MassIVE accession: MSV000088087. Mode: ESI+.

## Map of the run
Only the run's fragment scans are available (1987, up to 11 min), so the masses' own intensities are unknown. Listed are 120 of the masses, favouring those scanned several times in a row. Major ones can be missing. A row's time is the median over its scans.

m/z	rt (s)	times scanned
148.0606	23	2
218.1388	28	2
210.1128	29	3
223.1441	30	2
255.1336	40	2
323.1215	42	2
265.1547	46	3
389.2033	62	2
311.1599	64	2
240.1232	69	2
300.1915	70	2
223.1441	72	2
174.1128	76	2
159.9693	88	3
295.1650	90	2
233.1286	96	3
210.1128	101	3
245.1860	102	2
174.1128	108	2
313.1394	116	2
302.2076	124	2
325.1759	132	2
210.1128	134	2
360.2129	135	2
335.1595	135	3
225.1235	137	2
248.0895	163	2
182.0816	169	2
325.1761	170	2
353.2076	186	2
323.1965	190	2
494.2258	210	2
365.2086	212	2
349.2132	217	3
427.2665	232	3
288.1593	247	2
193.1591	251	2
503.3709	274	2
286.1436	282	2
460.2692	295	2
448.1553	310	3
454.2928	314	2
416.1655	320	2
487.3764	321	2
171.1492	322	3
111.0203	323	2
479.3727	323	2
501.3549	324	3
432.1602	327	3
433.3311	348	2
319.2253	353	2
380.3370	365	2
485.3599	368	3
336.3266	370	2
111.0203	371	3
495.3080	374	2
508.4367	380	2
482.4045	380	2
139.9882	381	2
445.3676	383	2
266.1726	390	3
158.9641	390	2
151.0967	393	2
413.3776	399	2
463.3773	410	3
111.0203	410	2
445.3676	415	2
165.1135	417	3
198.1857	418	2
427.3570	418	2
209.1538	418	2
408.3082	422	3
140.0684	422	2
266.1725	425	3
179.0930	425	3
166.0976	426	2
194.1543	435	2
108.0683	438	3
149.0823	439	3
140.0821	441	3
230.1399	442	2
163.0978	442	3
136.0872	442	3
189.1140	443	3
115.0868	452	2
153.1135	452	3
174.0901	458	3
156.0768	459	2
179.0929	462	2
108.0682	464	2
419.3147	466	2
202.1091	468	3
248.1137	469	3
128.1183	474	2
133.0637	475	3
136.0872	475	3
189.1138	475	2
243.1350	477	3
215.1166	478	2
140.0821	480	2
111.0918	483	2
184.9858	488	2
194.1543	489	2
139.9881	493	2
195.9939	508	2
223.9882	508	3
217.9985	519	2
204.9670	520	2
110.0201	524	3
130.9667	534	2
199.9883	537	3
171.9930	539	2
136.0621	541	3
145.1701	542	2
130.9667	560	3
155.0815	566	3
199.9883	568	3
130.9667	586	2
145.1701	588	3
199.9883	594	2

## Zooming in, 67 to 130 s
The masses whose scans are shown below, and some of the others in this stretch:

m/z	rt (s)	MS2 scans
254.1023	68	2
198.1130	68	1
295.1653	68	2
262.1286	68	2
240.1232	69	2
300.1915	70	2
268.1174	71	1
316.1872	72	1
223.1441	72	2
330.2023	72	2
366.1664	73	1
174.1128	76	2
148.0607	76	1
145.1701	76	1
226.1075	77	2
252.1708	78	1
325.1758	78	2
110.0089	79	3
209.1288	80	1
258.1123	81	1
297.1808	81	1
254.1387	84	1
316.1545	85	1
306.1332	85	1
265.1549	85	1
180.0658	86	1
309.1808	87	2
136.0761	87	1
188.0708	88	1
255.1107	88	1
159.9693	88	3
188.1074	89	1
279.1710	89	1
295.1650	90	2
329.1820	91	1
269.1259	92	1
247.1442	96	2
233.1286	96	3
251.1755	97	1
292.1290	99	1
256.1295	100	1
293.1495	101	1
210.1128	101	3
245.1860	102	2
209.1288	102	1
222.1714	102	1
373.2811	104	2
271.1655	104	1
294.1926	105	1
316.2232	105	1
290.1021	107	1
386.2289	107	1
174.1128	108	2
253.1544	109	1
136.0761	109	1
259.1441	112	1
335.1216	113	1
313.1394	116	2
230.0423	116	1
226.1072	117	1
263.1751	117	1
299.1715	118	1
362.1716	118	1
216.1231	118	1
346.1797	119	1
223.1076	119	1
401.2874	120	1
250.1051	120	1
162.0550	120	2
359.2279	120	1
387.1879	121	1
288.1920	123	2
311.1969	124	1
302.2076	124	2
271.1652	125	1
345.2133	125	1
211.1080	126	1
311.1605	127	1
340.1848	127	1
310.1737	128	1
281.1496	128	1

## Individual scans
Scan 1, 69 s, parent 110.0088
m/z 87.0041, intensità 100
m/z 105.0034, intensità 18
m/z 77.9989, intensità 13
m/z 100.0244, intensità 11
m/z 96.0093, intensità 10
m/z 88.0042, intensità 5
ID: Likely magnesium adduct ion: MgC3H4NO2+.

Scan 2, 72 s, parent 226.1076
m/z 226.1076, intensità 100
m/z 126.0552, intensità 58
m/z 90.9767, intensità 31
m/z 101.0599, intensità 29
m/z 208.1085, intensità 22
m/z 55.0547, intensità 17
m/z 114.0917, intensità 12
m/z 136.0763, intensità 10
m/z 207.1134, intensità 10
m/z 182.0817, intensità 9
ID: Likely formula C11H15NO4 ([M+H]+, ion C11H16NO4+).
Peaks:
- 55.0547 = C4H7+
- 101.0599 = C5H9O2+
- 114.0917 = C6H12NO+
- 126.0552 = C6H8NO2+
- 136.0763 = C8H10NO+ (loss of C3H6O3)
- 182.0817 = C9H12NO3+ (loss of C2H4O)
- 226.1076 = C11H16NO4+ (precursor)

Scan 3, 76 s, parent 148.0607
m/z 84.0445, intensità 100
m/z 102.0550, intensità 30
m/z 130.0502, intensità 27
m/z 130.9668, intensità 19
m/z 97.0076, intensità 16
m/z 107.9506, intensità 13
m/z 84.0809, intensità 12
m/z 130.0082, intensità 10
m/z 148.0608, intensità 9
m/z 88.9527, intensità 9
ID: Best structure, with high confidence: glutamic acid, NC(CCC(=O)O)C(=O)O (C5H9NO4, [M+H]+). Likely class: Carboxylic acids and derivatives.
Peaks:
- 84.0445 = C4H6NO+ (loss of CH2O2 + H2O)
- 102.0550 = C4H8NO2+ (loss of CH2O2)
- 130.0502 = C5H8NO3+ (loss of H2O)
- 148.0608 = C5H10NO4+ (precursor)
Chance of each structure for C5H9NO4 [M+H]+:
- glutamic acid, NC(CCC(=O)O)C(=O)O 0.95
- something else 0.05

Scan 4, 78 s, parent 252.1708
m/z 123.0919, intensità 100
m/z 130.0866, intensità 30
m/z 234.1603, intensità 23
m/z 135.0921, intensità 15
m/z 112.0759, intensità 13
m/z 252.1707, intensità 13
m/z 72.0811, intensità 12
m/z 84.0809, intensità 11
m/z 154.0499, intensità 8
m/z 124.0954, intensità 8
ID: Ion formula C13H22N3O2+; adduct and structure open.
Peaks:
- 72.0811 = C4H10N+
- 84.0809 = C5H10N+
- 112.0759 = C6H10NO+
- 123.0919 = C7H11N2+
- 130.0866 = C6H12NO2+
- 135.0921 = C8H11N2+
- 234.1603 = C13H20N3O+ (loss of H2O)
- 252.1707 = C13H22N3O2+ (precursor)

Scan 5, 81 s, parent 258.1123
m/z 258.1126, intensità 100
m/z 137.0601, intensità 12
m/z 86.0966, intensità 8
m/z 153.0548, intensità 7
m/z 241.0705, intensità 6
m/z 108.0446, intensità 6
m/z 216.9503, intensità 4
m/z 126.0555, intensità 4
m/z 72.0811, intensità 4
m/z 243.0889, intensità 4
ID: Ion formula probably C15H16NO3+.
Peaks:
- 72.0811 = C4H10N+
- 108.0446 = C6H6NO+
- 126.0555 = C6H8NO2+
- 137.0601 = C8H9O2+
- 153.0548 = C8H9O3+
- 243.0889 = C14H13NO3+•
- 258.1126 = C15H16NO3+ (precursor)
Chance of each structure for C15H15NO3 [M+H]+:
- N-[(4-hydroxy-3-methoxyphenyl)methyl]benzamide, COc1cc(CNC(=O)c2ccccc2)ccc1O 0.19
- something else 0.81

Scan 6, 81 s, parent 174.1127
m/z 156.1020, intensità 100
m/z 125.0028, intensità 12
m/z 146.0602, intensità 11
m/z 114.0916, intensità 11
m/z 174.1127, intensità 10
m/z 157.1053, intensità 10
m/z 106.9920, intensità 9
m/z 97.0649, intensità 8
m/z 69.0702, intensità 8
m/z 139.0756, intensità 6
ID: Likely formula C8H15NO3 ([M+H]+, ion C8H16NO3+).
Peaks:
- 69.0702 = C5H9+
- 97.0649 = C6H9O+ (loss of C2H7NO2)
- 114.0916 = C6H12NO+ (loss of C2H4O2)
- 139.0756 = C8H11O2+ (loss of H2O + NH3)
- 156.1020 = C8H14NO2+ (loss of H2O)
- 174.1127 = C8H16NO3+ (precursor)
Chance of each structure for C8H15NO3 [M+H]+:
- 8-amino-3-oxooctanoic acid, NCCCCCC(=O)CC(=O)O 0.10
- something else 0.90

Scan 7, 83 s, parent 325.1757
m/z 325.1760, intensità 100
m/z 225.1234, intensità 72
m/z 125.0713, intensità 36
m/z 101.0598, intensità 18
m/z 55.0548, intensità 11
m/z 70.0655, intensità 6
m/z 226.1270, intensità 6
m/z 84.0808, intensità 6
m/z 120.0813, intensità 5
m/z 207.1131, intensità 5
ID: Ion formula probably C16H25N2O5+. This ion alone may not settle the call.
Peaks:
- 55.0548 = C4H7+
- 70.0655 = C4H8N+
- 84.0808 = C5H10N+
- 101.0598 = C5H9O2+
- 120.0813 = C8H10N+
- 125.0713 = C6H9N2O+
- 207.1131 = C11H15N2O2+
- 225.1234 = C11H17N2O3+
- 325.1760 = C16H25N2O5+ (precursor)

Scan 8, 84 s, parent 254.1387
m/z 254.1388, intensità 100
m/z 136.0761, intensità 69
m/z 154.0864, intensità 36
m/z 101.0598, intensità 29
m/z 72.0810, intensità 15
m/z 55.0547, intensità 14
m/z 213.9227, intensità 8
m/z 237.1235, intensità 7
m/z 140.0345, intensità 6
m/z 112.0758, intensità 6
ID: Ion formula C13H20NO4+; adduct and structure open.
Peaks:
- 55.0547 = C4H7+
- 72.0810 = C4H10N+
- 101.0598 = C5H9O2+
- 112.0758 = C6H10NO+
- 136.0761 = C8H10NO+
- 140.0345 = C6H6NO3+
- 154.0864 = C8H12NO2+
- 254.1388 = C13H20NO4+ (precursor)

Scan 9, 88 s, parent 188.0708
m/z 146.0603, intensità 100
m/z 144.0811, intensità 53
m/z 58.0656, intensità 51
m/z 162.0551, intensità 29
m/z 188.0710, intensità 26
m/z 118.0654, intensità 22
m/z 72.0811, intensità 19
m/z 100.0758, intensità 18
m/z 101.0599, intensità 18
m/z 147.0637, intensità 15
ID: Ion formula C11H10NO2+; adduct and structure open. May be an in-source fragment.
Peaks:
- 118.0654 = C8H8N+ (loss of C3H2O2)
- 144.0811 = C10H10N+ (loss of CO2)
- 146.0603 = C9H8NO+ (loss of C2H2O)
- 162.0551 = C9H8NO2+ (loss of C2H2)
- 188.0710 = C11H10NO2+ (precursor)

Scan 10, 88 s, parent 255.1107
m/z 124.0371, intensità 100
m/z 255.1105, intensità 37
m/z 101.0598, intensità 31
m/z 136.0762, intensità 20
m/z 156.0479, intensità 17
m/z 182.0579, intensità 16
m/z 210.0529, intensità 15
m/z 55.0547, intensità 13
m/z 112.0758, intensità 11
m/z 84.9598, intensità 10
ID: Likely formula C13H16N2O2 ([M+Na]+, ion C13H16N2NaO2+).
Peaks:
- 55.0547 = C4H7+
- 101.0598 = C5H9O2+
- 112.0758 = C6H10NO+
- 124.0371 = C4H7NNaO2+
- 136.0762 = C8H10NO+
- 182.0579 = C10H9NNaO+ (loss of C3H7NO)
- 210.0529 = C11H9NNaO2+ (loss of C2H7N)
- 255.1105 = C13H16N2NaO2+ (precursor)
Chance of each structure for C13H16N2O2 [M+Na]+:
- 2-(dimethylamino)-3-(1H-indol-3-yl)propanoic acid, CN(C)C(Cc1c[nH]c2ccccc12)C(=O)O 0.22
- 2-(ethylamino)-3-(1H-indol-3-yl)propanoic acid, CCNC(Cc1c[nH]c2ccccc12)C(=O)O 0.04
- something else 0.74

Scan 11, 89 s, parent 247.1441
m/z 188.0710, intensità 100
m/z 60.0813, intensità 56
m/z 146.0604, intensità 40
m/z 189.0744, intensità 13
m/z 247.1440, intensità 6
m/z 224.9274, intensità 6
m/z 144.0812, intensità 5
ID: [M+H]+ of Hypaphorine (C14H18N2O2); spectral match. C[N+](C)(C)C(Cc1c[nH]c2ccccc12)C(=O)[O-]. Class: Organic acids and derivatives > Carboxylic acids and derivatives.
Peaks:
- 60.0813 = C3H10N+ protonated trimethylamine
- 144.0812 = C10H10N+
- 146.0604 = C9H8NO+
- 188.0710 = C11H10NO2+ (loss of C3H9N)
- 247.1440 = C14H19N2O2+ (precursor)

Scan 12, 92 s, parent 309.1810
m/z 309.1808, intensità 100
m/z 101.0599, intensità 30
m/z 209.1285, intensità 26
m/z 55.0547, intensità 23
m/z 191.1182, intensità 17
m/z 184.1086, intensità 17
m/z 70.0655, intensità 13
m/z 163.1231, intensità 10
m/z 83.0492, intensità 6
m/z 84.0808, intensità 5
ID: Ion formula C16H25N2O4+; adduct and structure open.
Peaks:
- 55.0547 = C4H7+
- 70.0655 = C4H8N+
- 83.0492 = C5H7O+
- 84.0808 = C5H10N+
- 101.0599 = C5H9O2+
- 163.1231 = C10H15N2+
- 191.1182 = C11H15N2O+
- 209.1285 = C11H17N2O2+

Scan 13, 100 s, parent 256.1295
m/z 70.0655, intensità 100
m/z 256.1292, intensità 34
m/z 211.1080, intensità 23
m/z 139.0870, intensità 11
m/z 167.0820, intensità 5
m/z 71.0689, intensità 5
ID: Ion formula C11H18N3O4+; adduct and structure open.
Peaks:
- 70.0655 = C4H8N+
- 139.0870 = C7H11N2O+
- 167.0820 = C8H11N2O2+ (loss of C3H7NO2)
- 211.1080 = C10H15N2O3+ (loss of CH3NO)
- 256.1292 = C11H18N3O4+ (precursor)

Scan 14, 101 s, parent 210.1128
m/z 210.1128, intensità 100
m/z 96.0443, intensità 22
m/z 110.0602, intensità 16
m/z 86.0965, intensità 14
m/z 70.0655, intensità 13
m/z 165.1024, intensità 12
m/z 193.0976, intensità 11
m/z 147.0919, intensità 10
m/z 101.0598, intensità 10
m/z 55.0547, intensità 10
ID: Ion formula C11H16NO3+; adduct and structure open.
Peaks:
- 55.0547 = C4H7+
- 70.0655 = C4H8N+
- 86.0965 = C5H12N+
- 96.0443 = C5H6NO+
- 101.0598 = C5H9O2+
- 110.0602 = C6H8NO+
- 210.1128 = C11H16NO3+ (precursor)

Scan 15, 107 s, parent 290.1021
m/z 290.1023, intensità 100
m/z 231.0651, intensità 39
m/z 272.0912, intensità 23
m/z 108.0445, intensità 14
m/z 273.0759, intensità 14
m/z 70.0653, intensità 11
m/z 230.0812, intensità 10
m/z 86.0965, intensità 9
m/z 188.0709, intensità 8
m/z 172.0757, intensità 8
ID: Ion formula C15H16NO5+; adduct and structure open.
Peaks:
- 70.0653 = C4H8N+
- 108.0445 = C6H6NO+
- 172.0757 = C11H10NO+
- 188.0709 = C11H10NO2+
- 230.0812 = C13H12NO3+ (loss of C2H4O2)
- 231.0651 = C13H11O4+ (loss of C2H5NO)
- 272.0912 = C15H14NO4+ (loss of H2O)
- 273.0759 = C15H13O5+ (loss of NH3)
- 290.1023 = C15H16NO5+ (precursor)

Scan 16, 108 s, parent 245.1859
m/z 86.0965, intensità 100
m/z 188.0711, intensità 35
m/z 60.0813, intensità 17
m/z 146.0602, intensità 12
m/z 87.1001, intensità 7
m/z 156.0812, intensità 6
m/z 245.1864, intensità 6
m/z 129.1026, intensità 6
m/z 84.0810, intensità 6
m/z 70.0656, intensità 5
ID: Likely formula C12H24N2O3 ([M+H]+, ion C12H25N2O3+). Likely class: Carboxylic acids and derivatives.
Peaks:
- 60.0813 = C3H10N+
- 70.0656 = C4H8N+
- 84.0810 = C5H10N+
- 86.0965 = C5H12N+
- 129.1026 = C6H13N2O+
- 245.1864 = C12H25N2O3+ (precursor)

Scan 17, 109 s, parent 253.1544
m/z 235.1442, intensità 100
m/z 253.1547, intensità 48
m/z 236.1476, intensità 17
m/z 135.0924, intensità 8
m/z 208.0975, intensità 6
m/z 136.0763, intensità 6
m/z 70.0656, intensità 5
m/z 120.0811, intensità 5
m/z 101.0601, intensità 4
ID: Likely formula C13H20N2O3 ([M+H]+, ion C13H21N2O3+).
Peaks:
- 70.0656 = C4H8N+
- 101.0601 = C5H9O2+
- 120.0811 = C8H10N+
- 135.0924 = C8H11N2+
- 136.0763 = C8H10NO+
- 208.0975 = C11H14NO3+ (loss of C2H7N)
- 235.1442 = C13H19N2O2+ (loss of H2O)
- 253.1547 = C13H21N2O3+ (precursor)

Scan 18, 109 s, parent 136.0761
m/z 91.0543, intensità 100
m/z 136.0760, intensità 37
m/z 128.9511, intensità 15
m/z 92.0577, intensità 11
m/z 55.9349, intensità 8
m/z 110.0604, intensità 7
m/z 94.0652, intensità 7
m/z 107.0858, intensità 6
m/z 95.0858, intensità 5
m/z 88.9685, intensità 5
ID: Ion formula C8H10NO+; adduct and structure open.
Peaks:
- 91.0543 = C7H7+ (loss of CH3NO)
- 94.0652 = C6H8N+ (loss of C2H2O)
- 110.0604 = C6H8NO+ (loss of C2H2)
- 136.0760 = C8H10NO+ (precursor)

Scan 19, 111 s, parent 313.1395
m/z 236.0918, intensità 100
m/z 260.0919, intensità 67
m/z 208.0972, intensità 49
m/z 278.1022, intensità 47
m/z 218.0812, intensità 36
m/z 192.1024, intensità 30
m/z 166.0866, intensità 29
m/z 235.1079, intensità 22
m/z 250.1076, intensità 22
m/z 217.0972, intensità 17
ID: Likely formula C14H20N2O6 ([M+H]+, ion C14H21N2O6+).
Peaks:
- 166.0866 = C9H12NO2+
- 192.1024 = C11H14NO2+
- 208.0972 = C11H14NO3+
- 217.0972 = C12H13N2O2+
- 218.0812 = C12H12NO3+
- 235.1079 = C12H15N2O3+ (loss of C2H6O3)
- 236.0918 = C12H14NO4+ (loss of C2H7NO2)
- 250.1076 = C13H16NO4+ (loss of CH5NO2)
- 260.0919 = C14H14NO4+ (loss of 2 H2O + NH3)
- 278.1022 = C14H16NO5+ (loss of H2O + NH3)

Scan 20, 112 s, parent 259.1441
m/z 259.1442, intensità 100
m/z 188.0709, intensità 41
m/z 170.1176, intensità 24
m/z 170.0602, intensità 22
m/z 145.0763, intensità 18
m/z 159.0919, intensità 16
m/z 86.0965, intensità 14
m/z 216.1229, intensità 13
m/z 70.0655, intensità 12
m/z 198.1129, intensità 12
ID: Ion formula C15H19N2O2+; adduct and structure open.
Peaks:
- 70.0655 = C4H8N+
- 86.0965 = C5H12N+
- 145.0763 = C9H9N2+
- 159.0919 = C10H11N2+
- 170.0602 = C11H8NO+ (loss of C4H11NO)
- 170.1176 = C9H16NO2+ (loss of C6H3N)
- 188.0709 = C11H10NO2+ (loss of C4H9N)
- 259.1442 = C15H19N2O2+ (precursor)
Chance of each structure for C15H18N2O2 [M+H]+:
- N-[2-(5-hydroxy-1H-indol-3-yl)ethyl]cyclobutanecarboxamide, O=C(NCCc1c[nH]c2ccc(O)cc12)C1CCC1 0.16
- CC=C(C)C(=O)NCCc1c[nH]c2ccc(O)cc12 (in silico) 0.05
- CC(C)=CC(=O)NCCc1c[nH]c2ccc(O)cc12 (in silico) 0.04
- something else 0.75

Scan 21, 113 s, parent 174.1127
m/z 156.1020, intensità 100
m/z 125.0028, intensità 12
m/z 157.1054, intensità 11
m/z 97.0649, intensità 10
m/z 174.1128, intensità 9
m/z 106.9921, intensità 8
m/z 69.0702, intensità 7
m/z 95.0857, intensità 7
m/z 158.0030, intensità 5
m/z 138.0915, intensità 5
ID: Likely formula C8H15NO3 ([M+H]+, ion C8H16NO3+).
Peaks:
- 69.0702 = C5H9+
- 95.0857 = C7H11+ (loss of CH5NO3)
- 97.0649 = C6H9O+ (loss of C2H7NO2)
- 138.0915 = C8H12NO+ (loss of 2 H2O)
- 156.1020 = C8H14NO2+ (loss of H2O)
- 174.1128 = C8H16NO3+ (precursor)
Chance of each structure for C8H15NO3 [M+H]+:
- 8-amino-3-oxooctanoic acid, NCCCCCC(=O)CC(=O)O 0.10
- something else 0.90

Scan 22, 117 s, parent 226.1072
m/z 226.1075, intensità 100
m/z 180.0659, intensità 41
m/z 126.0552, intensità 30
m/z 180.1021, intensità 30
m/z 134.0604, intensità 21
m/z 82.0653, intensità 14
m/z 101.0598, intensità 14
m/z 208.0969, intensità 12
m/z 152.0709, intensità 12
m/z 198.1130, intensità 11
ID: Likely formula C11H15NO4 ([M+H]+, ion C11H16NO4+).
Peaks:
- 82.0653 = C5H8N+
- 101.0598 = C5H9O2+
- 126.0552 = C6H8NO2+
- 134.0604 = C8H8NO+ (loss of C3H8O3)
- 152.0709 = C8H10NO2+ (loss of C3H6O2)
- 180.0659 = C9H10NO3+ (loss of C2H6O)
- 180.1021 = C10H14NO2+ (loss of CH2O2)
- 198.1130 = C10H16NO3+ (loss of CO)
- 208.0969 = C11H14NO3+ (loss of H2O)
- 226.1075 = C11H16NO4+ (precursor)

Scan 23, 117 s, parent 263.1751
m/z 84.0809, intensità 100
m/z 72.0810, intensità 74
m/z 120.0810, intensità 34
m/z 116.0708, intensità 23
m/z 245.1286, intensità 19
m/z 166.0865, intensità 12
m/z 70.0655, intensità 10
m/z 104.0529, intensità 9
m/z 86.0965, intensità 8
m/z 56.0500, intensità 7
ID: Ion formula C15H23N2O2+; adduct and structure open.
Peaks:
- 56.0500 = C3H6N+
- 70.0655 = C4H8N+
- 72.0810 = C4H10N+
- 84.0809 = C5H10N+
- 86.0965 = C5H12N+
- 116.0708 = C5H10NO2+
- 120.0810 = C8H10N+
- 166.0865 = C9H12NO2+ (loss of C6H11N)

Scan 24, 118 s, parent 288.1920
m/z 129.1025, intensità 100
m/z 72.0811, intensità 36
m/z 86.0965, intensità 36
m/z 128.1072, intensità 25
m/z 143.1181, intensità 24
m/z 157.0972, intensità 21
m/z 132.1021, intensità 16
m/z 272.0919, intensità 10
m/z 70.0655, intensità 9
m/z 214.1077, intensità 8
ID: Likely formula C13H25N3O4 ([M+H]+, ion C13H26N3O4+).
Peaks:
- 70.0655 = C4H8N+
- 72.0811 = C4H10N+
- 86.0965 = C5H12N+
- 128.1072 = C7H14NO+
- 129.1025 = C6H13N2O+
- 132.1021 = C6H14NO2+
- 143.1181 = C7H15N2O+
- 157.0972 = C7H13N2O2+
- 214.1077 = C10H16NO4+ (loss of C3H10N2)
Chance of each structure for C13H25N3O4 [M+H]+:
- Gly-Ile-Val, CCC(C)C(NC(=O)CN)C(=O)NC(C(=O)O)C(C)C 0.07
- Gly-Val-Ile, CCC(C)C(NC(=O)C(NC(=O)CN)C(C)C)C(=O)O 0.06
- something else 0.87

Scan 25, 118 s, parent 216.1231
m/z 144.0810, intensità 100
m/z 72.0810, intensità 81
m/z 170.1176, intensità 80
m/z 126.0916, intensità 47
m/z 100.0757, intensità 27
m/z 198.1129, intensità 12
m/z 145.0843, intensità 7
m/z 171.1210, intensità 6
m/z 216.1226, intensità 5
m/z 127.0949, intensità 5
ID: Ion formula C10H18NO4+; adduct and structure open.
Peaks:
- 72.0810 = C4H10N+
- 100.0757 = C5H10NO+
- 126.0916 = C7H12NO+ (loss of C3H6O3)
- 144.0810 = C10H10N+
- 170.1176 = C9H16NO2+ (loss of CH2O2)
- 198.1129 = C10H16NO3+ (loss of H2O)
- 216.1226 = C10H18NO4+ (precursor)

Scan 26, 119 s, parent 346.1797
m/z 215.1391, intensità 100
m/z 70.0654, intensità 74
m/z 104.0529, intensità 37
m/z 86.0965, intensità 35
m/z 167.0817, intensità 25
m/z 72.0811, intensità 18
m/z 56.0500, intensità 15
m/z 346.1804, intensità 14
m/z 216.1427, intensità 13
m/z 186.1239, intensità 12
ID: Likely formula C15H27N3O4S ([M+H]+, ion C15H28N3O4S+).
Peaks:
- 56.0500 = C3H6N+
- 70.0654 = C4H8N+
- 72.0811 = C4H10N+
- 86.0965 = C5H12N+
- 104.0529 = C4H10NS+
- 167.0817 = C8H11N2O2+
- 186.1239 = C8H16N3O2+
- 215.1391 = C10H19N2O3+
- 346.1804 = C15H28N3O4S+ (precursor)
Chance of each structure for C15H27N3O4S [M+H]+:
- Met-Pro-Val, CSCCC(N)C(=O)N1CCCC1C(=O)NC(C(=O)O)C(C)C 0.32
- something else 0.68

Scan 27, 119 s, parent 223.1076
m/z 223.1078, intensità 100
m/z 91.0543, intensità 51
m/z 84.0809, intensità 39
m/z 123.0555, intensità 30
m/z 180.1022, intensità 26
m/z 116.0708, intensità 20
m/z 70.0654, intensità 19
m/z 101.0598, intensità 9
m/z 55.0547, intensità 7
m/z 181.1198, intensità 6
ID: Ion formula C11H15N2O3+; adduct and structure open.
Peaks:
- 55.0547 = C4H7+
- 70.0654 = C4H8N+
- 84.0809 = C5H10N+
- 91.0543 = C7H7+
- 101.0598 = C5H9O2+
- 116.0708 = C5H10NO2+
- 123.0555 = C6H7N2O+
- 180.1022 = C10H14NO2+ (loss of HNCO)
- 223.1078 = C11H15N2O3+ (precursor)

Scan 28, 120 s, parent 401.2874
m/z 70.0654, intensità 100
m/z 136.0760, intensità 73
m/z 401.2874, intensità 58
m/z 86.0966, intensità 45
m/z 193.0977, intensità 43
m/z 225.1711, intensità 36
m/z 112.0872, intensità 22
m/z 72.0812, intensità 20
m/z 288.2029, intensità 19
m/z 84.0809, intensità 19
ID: Likely formula C18H36N6O4 ([M+H]+, ion C18H37N6O4+). Likely class: Polypeptides.
Peaks:
- 70.0654 = C4H8N+
- 72.0812 = C4H10N+
- 84.0809 = C5H10N+
- 86.0966 = C5H12N+
- 112.0872 = C5H10N3+
- 136.0760 = C8H10NO+
- 193.0977 = C10H13N2O2+
- 225.1711 = C11H21N4O+
- 288.2029 = C12H26N5O3+
- 401.2874 = C18H37N6O4+ (precursor)

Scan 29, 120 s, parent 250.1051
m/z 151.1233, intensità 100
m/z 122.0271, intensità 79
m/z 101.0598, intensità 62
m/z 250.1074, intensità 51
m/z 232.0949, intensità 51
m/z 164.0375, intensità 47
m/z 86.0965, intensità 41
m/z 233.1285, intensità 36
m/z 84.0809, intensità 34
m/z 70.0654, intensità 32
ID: Neutral losses: H2O to 232.0949. Low-mass fragments fit 101.0598 C5H9O2+, 86.0965 C5H12N+, 84.0809 C5H10N+, 70.0654 C4H8N+.

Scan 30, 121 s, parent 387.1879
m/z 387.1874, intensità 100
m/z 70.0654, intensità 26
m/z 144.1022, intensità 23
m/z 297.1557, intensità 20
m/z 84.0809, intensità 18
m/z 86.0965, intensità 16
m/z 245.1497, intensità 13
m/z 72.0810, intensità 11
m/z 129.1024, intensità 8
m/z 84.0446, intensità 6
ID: Ion formula probably C16H27N4O7+.
Peaks:
- 70.0654 = C4H8N+
- 72.0810 = C4H10N+
- 84.0446 = C4H6NO+
- 84.0809 = C5H10N+
- 86.0965 = C5H12N+
- 129.1024 = C6H13N2O+
- 144.1022 = C7H14NO2+
- 245.1497 = C11H21N2O4+
- 297.1557 = C13H21N4O4+ (loss of C3H6O3)
- 387.1874 = C16H27N4O7+ (precursor)

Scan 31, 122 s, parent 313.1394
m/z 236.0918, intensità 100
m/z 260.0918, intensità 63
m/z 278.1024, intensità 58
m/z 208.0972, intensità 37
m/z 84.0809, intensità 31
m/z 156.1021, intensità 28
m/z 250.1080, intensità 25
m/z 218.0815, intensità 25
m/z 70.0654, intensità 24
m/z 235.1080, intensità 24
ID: Ion formula C14H21N2O6+; adduct and structure open.
Peaks:
- 70.0654 = C4H8N+
- 84.0809 = C5H10N+
- 156.1021 = C8H14NO2+
- 208.0972 = C11H14NO3+
- 218.0815 = C12H12NO3+
- 235.1080 = C12H15N2O3+ (loss of C2H6O3)
- 236.0918 = C12H14NO4+ (loss of C2H7NO2)
- 250.1080 = C13H16NO4+ (loss of CH5NO2)
- 260.0918 = C14H14NO4+ (loss of 2 H2O + NH3)
- 278.1024 = C14H16NO5+ (loss of H2O + NH3)

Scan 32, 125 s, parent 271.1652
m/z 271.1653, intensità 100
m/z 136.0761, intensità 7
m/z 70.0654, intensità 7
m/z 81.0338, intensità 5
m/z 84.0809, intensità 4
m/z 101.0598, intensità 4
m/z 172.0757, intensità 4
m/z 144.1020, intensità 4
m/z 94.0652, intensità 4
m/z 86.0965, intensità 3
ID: Ion formula probably C13H23N2O4+.
Peaks:
- 70.0654 = C4H8N+
- 81.0338 = C5H5O+
- 84.0809 = C5H10N+
- 86.0965 = C5H12N+
- 94.0652 = C6H8N+
- 101.0598 = C5H9O2+
- 136.0761 = C8H10NO+
- 144.1020 = C7H14NO2+
- 172.0757 = C11H10NO+
- 271.1653 = C13H23N2O4+ (precursor)

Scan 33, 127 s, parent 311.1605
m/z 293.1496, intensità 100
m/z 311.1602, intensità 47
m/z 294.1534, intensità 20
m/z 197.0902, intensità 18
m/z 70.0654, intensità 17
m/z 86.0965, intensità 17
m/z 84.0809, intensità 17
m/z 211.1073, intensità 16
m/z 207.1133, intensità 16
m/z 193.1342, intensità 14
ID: Ion formula probably C15H23N2O5+.
Peaks:
- 70.0654 = C4H8N+
- 84.0809 = C5H10N+
- 86.0965 = C5H12N+
- 193.1342 = C11H17N2O+
- 207.1133 = C11H15N2O2+
- 211.1073 = C10H15N2O3+
- 293.1496 = C15H21N2O4+ (loss of H2O)
- 311.1602 = C15H23N2O5+ (precursor)

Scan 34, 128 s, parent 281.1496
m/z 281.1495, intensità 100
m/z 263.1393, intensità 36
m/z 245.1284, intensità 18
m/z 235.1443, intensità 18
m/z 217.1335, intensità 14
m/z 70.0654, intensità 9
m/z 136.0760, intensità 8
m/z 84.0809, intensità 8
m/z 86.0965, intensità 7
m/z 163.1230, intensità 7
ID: Likely formula C14H20N2O4 ([M+H]+, ion C14H21N2O4+).
Peaks:
- 70.0654 = C4H8N+
- 84.0809 = C5H10N+
- 86.0965 = C5H12N+
- 136.0760 = C8H10NO+
- 163.1230 = C10H15N2+
- 217.1335 = C13H17N2O+ (loss of CH2O2 + H2O)
- 235.1443 = C13H19N2O2+ (loss of CH2O2)
- 245.1284 = C14H17N2O2+ (loss of 2 H2O)
- 263.1393 = C14H19N2O3+ (loss of H2O)
- 281.1495 = C14H21N2O4+ (precursor)

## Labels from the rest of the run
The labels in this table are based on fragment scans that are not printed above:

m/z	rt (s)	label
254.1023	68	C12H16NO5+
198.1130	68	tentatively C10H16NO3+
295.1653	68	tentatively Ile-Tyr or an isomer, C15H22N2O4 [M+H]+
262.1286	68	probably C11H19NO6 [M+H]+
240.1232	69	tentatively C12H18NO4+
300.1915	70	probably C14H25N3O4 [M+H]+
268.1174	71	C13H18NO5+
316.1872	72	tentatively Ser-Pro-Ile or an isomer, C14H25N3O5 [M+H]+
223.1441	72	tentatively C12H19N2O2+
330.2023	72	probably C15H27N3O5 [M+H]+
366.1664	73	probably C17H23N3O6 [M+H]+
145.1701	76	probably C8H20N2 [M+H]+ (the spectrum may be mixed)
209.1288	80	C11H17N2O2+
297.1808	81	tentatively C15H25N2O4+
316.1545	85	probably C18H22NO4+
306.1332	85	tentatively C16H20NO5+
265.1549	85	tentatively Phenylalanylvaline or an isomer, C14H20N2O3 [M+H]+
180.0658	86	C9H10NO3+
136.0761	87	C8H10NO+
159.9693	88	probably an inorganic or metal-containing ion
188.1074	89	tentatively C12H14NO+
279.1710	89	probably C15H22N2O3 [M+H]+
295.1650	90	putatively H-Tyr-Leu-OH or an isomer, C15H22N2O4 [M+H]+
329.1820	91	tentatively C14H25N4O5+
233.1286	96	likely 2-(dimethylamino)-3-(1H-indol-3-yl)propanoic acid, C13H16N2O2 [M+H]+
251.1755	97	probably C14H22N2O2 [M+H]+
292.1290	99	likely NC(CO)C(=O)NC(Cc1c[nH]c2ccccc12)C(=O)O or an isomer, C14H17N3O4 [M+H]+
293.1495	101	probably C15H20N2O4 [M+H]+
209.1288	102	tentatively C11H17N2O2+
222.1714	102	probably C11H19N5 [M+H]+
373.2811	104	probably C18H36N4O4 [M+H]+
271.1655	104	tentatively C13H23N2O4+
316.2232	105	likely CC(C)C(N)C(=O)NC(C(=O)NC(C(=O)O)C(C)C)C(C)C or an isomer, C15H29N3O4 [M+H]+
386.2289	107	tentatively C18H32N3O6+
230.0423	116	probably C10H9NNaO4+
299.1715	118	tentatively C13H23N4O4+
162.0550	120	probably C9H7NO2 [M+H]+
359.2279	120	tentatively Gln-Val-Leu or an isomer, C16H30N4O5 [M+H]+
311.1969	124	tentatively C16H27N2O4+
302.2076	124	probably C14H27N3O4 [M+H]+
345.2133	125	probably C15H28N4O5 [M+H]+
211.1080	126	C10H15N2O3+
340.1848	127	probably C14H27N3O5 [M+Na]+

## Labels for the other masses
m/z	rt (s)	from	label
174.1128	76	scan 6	probably C8H15NO3 [M+H]+
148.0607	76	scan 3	glutamic acid, C5H9NO4 [M+H]+
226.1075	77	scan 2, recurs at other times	probably C11H15NO4 [M+H]+ (perhaps background, or a peak's tail)
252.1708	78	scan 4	C13H22N3O2+
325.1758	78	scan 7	tentatively C16H25N2O5+
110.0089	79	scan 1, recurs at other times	probably a magnesium adduct ion (perhaps background, or a peak's tail)
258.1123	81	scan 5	tentatively C15H16NO3+
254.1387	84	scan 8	C13H20NO4+
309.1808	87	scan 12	C16H25N2O4+
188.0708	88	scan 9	C11H10NO2+
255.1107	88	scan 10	probably C13H16N2O2 [M+Na]+
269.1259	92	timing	probably [M+Na]+ of the molecule that gives 247.1442 (putatively Hypaphorine)
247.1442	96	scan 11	putatively Hypaphorine, C14H18N2O2 [M+H]+
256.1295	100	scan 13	C11H18N3O4+
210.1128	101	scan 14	C11H16NO3+
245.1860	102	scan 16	probably C12H24N2O3 [M+H]+
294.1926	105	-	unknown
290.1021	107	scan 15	C15H16NO5+
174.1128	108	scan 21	probably C8H15NO3 [M+H]+
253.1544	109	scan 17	probably C13H20N2O3 [M+H]+
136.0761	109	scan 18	C8H10NO+
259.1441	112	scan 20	C15H19N2O2+
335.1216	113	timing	probably [M+Na]+ of the molecule that gives 313.1394 (C14H20N2O6)
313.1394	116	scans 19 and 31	probably C14H20N2O6 [M+H]+
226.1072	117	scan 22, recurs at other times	probably C11H15NO4 [M+H]+ (perhaps background, or a peak's tail)
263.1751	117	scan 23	C15H23N2O2+
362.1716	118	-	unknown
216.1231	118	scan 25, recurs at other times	C10H18NO4+ (perhaps background, or a peak's tail)
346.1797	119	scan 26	probably C15H27N3O4S [M+H]+
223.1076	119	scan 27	C11H15N2O3+
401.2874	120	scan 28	probably C18H36N6O4 [M+H]+
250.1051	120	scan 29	unknown
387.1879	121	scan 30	tentatively C16H27N4O7+
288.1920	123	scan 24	probably C13H25N3O4 [M+H]+
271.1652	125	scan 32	tentatively C13H23N2O4+
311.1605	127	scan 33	tentatively C15H23N2O5+
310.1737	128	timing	probably [M+Na]+ of the molecule that gives 288.1920 (C13H25N3O4)
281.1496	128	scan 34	probably C14H20N2O4 [M+H]+

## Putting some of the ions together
- At 96 s, 2 masses probably come from one molecule, putatively Hypaphorine (C14H18N2O2): 247.1442 [M+H]+ and 269.1259 [M+Na]+.
- At 116 s, 2 masses probably come from one molecule, C14H20N2O6: 313.1394 [M+H]+ and 335.1216 [M+Na]+.
- At 123 s, 2 masses probably come from one molecule, C13H25N3O4: 288.1920 [M+H]+ and 310.1737 [M+Na]+.